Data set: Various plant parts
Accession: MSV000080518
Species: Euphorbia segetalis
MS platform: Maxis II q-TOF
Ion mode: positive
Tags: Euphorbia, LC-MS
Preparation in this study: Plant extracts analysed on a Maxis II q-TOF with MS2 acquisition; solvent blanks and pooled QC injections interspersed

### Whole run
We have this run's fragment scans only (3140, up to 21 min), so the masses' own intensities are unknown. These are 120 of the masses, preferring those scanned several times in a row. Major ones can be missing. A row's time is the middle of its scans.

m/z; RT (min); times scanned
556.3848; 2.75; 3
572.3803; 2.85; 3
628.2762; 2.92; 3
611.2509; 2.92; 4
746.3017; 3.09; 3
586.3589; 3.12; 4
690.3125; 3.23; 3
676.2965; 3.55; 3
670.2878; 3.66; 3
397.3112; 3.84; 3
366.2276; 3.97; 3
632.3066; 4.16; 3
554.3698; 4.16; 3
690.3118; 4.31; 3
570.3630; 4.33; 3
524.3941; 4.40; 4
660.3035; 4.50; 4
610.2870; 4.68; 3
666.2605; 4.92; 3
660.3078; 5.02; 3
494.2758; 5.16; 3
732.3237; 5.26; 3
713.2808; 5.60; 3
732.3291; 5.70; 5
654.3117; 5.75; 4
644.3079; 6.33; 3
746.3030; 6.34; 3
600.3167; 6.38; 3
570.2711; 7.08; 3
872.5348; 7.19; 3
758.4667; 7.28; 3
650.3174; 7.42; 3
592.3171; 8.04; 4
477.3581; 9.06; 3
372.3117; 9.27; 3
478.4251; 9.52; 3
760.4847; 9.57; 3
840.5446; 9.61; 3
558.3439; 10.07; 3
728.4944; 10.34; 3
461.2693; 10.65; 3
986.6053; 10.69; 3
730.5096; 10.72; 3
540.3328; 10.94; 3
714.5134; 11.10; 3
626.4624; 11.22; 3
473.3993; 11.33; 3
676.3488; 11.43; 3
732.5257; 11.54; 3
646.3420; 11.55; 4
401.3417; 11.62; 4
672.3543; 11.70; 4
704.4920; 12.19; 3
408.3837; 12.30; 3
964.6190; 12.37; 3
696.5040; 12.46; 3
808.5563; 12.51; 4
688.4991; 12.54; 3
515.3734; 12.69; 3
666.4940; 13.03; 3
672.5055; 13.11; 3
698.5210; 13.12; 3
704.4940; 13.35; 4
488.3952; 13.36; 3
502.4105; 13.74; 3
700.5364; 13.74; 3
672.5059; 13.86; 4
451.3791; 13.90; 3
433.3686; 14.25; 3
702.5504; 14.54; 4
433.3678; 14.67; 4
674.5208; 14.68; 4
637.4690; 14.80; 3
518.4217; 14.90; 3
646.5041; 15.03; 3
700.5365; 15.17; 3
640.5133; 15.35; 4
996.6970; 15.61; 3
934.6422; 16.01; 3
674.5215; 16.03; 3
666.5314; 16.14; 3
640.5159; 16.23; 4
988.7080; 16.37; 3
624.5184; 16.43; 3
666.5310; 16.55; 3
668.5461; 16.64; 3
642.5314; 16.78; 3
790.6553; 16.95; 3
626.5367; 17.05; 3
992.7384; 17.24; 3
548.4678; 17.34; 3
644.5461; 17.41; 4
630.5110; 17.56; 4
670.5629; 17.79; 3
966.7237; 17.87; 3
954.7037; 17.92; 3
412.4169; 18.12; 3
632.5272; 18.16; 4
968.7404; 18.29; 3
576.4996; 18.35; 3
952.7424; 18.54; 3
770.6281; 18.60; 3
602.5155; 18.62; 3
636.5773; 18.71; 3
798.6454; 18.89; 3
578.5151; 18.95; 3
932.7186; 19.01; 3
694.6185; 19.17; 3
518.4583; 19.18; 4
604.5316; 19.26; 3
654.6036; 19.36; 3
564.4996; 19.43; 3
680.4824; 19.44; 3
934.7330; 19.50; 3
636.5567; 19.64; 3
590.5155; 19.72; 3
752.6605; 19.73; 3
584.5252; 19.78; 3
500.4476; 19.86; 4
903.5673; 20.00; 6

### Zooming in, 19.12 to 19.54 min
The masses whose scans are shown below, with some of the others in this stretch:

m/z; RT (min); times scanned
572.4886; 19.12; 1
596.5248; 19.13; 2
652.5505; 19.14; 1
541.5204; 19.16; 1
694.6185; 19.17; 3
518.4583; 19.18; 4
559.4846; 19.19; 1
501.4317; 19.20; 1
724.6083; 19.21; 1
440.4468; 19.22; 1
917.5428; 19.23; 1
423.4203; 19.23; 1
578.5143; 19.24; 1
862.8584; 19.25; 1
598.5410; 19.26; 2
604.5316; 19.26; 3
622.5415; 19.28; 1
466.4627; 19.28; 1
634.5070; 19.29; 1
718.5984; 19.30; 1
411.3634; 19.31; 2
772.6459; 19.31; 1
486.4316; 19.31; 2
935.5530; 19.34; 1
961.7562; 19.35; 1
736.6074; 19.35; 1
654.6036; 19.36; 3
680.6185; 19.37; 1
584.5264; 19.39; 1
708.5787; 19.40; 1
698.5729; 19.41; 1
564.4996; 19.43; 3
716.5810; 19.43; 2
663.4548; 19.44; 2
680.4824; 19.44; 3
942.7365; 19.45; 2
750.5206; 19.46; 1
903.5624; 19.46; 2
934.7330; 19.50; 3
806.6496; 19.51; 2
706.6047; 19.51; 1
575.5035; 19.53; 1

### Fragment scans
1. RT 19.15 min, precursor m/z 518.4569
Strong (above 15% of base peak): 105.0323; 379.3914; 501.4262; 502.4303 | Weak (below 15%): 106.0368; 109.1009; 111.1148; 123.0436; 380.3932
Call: Ion formula probably C33H60NO3+. Another ion of the same compound would help confirm this. Confidence 0.55.
Annotated peaks:
- 105.0323 C7H5O+
- 109.1009 C8H13+
- 123.0436 C7H7O2+
- 379.3914 C26H51O+

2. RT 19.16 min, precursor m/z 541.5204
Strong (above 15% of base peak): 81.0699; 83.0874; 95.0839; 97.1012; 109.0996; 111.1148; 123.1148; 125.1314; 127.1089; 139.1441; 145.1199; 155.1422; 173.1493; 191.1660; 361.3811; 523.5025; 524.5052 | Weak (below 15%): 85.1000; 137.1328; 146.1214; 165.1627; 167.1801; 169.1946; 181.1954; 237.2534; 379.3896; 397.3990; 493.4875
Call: Ion formula probably C34H69O4+. Much of the strong signal is not assigned to this ion.

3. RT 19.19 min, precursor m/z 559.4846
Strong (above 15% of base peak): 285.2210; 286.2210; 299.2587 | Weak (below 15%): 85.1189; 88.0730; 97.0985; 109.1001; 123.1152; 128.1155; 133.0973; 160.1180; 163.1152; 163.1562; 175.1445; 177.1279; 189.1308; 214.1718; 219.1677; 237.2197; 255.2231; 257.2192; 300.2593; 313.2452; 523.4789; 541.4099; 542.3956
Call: Low-mass fragments fit 109.1001 C8H13+. Tentative formulas, best first: C35H63N2O3+ 0.36. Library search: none.

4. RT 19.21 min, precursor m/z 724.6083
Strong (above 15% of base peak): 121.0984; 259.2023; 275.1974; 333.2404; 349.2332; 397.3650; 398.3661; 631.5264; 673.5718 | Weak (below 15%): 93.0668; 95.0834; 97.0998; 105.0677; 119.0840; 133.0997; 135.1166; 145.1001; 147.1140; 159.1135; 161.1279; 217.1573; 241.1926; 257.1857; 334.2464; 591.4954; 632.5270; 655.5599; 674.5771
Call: Low-mass fragments fit 161.1279 C7H17N2O2+, 145.1001 C11H13+, 135.1166 C10H15+. No formula scored well. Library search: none.

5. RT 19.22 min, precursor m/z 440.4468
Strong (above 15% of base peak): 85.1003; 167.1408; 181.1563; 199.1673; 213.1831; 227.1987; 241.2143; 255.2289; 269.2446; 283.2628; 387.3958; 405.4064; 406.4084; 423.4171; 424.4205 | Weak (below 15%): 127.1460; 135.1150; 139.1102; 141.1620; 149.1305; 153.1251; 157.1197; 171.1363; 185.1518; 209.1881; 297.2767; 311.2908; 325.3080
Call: Ion formula probably C28H58NO2+. A better scan would help confirm this.

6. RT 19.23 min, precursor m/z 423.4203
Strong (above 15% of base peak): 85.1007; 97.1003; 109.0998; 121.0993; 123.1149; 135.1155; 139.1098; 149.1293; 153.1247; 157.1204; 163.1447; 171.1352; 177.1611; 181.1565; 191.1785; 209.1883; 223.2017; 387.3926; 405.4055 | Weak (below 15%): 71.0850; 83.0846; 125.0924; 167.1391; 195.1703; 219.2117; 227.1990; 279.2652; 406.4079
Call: Ion formula probably C28H55O2+.

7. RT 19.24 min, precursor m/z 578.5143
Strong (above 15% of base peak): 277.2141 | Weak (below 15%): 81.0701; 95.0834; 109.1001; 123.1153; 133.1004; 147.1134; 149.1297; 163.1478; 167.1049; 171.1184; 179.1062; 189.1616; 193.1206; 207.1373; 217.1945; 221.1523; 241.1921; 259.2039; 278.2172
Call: C36H68NO4+; most likely C36H64O4 as [M+NH4]+. No structure assigned.

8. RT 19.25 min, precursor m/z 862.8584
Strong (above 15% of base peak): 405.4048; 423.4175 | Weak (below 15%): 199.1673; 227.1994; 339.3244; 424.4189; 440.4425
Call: A weak lead: FA 28:1, C28H54O2, [2M+NH4]+. Another ion of the same compound would help confirm this. Confidence 0.65.
Annotated peaks:
- 227.1994 C14H27O2+
- 339.3244 C22H43O2+
- 423.4175 C28H55O2+

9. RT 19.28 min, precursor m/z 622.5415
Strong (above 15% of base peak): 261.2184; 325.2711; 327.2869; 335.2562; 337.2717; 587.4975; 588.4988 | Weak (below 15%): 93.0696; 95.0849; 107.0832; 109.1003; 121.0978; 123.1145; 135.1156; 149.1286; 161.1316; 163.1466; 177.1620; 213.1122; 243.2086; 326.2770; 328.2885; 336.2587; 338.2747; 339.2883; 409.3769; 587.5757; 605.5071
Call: Ion formula C38H72NO5+; adduct and structure open. A better scan would help confirm this.

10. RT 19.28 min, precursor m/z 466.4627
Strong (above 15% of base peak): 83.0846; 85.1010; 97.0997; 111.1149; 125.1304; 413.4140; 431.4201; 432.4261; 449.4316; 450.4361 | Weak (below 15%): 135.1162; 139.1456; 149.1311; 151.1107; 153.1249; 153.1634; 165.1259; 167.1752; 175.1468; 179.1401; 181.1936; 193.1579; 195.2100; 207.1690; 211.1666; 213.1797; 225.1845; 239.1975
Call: Ion formula probably C30H60NO2+.

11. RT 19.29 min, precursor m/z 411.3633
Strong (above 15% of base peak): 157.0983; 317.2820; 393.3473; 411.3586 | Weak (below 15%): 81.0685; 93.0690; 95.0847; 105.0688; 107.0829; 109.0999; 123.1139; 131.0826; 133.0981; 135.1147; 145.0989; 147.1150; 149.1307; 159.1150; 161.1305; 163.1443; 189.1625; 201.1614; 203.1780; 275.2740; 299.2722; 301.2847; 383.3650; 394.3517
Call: Low-mass fragments fit 95.0847 C7H11+, 93.0690 C7H9+. No formula scored well. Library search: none.

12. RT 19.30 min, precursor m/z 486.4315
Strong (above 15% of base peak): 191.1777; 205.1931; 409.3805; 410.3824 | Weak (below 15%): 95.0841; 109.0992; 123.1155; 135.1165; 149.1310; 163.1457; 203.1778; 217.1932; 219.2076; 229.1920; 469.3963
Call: Ion formula probably C32H56NO2+. Another ion of the same compound would help confirm this.

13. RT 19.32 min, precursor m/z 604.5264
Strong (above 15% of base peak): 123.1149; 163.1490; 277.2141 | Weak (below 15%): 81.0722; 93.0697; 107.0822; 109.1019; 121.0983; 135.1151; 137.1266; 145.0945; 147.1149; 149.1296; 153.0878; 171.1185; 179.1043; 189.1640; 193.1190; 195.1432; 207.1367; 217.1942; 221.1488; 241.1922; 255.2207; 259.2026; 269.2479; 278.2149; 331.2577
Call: Low-mass fragments fit 93.0697 C7H9+. No formula scored well. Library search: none.

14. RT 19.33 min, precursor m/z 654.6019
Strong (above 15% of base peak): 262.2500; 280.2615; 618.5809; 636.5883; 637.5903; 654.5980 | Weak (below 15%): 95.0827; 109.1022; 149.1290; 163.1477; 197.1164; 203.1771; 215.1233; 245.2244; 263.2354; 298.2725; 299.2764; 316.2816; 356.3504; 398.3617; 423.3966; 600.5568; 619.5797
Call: C40H80NO5+; most likely C40H79NO5 as [M+H]+. No structure assigned. Confidence 0.96.
Annotated peaks:
- 163.1477 C12H19+
- 197.1164 C11H17O3+
- 263.2354 C18H31O+
- 280.2615 C18H34NO+
- 298.2725 C18H36NO2+
- 356.3504 C22H46NO2+
- 398.3617 C24H48NO3+
- 600.5568 C36H74NO5+ (loss of C4H6)
- 618.5809 C40H76NO3+ (loss of 2 H2O)
- 636.5883 C40H78NO4+ (loss of H2O)
- 654.5980 C40H80NO5+ precursor

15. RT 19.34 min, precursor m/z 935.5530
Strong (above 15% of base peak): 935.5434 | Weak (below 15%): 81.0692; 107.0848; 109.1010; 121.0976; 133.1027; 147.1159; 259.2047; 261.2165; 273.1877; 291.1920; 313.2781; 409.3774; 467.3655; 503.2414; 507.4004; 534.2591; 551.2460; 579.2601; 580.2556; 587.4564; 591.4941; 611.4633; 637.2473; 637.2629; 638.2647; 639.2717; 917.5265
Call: Low-mass fragments fit 147.1159 C11H15+, 109.1010 C8H13+, 107.0848 C8H11+, 81.0692 C6H9+. No formula scored well. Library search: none.

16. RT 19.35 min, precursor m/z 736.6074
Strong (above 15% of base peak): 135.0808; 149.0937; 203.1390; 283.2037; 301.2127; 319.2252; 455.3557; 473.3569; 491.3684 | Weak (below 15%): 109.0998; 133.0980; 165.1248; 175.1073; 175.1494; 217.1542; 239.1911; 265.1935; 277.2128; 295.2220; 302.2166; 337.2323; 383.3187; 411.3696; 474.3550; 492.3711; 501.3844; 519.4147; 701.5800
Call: Low-mass fragments fit 135.0808 C9H11O+. No formula scored well. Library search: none.

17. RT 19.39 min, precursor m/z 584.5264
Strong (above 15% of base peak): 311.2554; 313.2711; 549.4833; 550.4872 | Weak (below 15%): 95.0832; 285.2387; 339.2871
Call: DG 16:0_16:1, C35H66O5, [M+NH4]+; diacylglycerol by its class-specific fragments. Chain lengths come from the fragments; sn-positions and double-bond positions are open.
Annotated peaks:
- 339.2871 C21H39O3+

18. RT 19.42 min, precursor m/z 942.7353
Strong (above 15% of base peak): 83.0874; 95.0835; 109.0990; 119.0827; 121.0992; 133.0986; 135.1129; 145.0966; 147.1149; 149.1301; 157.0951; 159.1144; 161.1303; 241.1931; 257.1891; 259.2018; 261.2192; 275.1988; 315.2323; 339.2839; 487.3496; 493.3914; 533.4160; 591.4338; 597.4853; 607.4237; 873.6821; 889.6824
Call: Low-mass fragments fit 145.0966 C6H13N2O2+, 135.1129 C5H15N2O2+. No formula scored well. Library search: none.

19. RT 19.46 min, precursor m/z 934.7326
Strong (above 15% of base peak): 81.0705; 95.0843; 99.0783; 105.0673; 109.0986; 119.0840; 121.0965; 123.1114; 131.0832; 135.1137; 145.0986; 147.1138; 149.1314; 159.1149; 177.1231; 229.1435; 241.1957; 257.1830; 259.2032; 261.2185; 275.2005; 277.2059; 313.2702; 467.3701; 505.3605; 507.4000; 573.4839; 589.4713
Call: Low-mass fragments fit 149.1314 C11H17+. No formula scored well. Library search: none.

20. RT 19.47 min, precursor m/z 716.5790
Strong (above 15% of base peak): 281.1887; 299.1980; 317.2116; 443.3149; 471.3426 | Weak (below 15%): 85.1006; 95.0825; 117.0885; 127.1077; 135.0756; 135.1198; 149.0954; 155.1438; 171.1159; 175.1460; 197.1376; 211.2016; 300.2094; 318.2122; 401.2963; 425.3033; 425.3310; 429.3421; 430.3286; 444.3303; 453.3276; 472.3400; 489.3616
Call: Low-mass fragments fit 171.1159 C13H15+, 85.1006 C6H13+. No formula scored well. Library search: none.

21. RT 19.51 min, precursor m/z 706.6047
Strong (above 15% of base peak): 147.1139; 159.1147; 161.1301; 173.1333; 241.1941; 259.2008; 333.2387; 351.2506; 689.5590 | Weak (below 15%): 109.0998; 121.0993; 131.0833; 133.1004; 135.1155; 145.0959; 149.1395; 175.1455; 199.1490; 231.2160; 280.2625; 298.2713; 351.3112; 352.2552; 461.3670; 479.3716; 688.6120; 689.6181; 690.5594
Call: Low-mass fragments fit 149.1395 C5H17N4O+. No formula scored well. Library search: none.

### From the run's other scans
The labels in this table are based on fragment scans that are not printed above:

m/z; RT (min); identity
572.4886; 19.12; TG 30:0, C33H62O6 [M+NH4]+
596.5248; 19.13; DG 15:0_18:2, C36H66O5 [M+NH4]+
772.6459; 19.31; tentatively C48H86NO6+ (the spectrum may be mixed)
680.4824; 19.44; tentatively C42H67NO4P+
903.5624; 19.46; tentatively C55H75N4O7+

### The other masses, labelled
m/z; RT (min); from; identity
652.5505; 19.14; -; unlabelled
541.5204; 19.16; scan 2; tentatively C34H69O4+ (the spectrum may be mixed)
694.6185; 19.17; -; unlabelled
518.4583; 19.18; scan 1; tentatively C33H60NO3+, in a PEG-type series, so probably a contaminant
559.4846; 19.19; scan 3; unlabelled
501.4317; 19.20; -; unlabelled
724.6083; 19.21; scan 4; unlabelled
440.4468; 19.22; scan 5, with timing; probably [M+NH4]+ of the molecule that gives 862.8584 (tentatively FA 28:1)
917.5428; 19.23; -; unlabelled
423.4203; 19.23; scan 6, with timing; probably [M+H]+ of the molecule that gives 862.8584 (tentatively FA 28:1)
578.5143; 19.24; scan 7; probably C36H64O4 [M+NH4]+
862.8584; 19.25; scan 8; tentatively FA 28:1, C28H54O2 [2M+NH4]+
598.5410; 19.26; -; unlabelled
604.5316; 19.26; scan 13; unlabelled
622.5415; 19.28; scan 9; probably C38H72NO5+
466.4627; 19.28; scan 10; tentatively C30H60NO2+
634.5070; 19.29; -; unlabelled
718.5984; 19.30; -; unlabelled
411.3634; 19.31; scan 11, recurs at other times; unlabelled (perhaps background, or a peak's tail)
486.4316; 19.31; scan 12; tentatively C32H56NO2+
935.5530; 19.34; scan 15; unlabelled
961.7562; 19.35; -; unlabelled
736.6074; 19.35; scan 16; unlabelled
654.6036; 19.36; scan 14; probably C40H79NO5 [M+H]+
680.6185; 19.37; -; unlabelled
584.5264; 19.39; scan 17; DG 16:0_16:1, C35H66O5 [M+NH4]+
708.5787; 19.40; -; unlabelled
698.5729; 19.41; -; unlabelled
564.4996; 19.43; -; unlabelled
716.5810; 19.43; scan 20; unlabelled
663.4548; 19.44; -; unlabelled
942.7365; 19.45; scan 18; unlabelled
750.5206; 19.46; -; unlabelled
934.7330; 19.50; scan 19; unlabelled
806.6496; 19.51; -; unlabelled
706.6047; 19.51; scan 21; unlabelled
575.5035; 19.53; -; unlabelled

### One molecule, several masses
- At 19.25 min, 3 masses probably come from one molecule, tentatively FA 28:1 (C28H54O2): 862.8584 [2M+NH4]+, 423.4203 [M+H]+ and 440.4468 [M+NH4]+.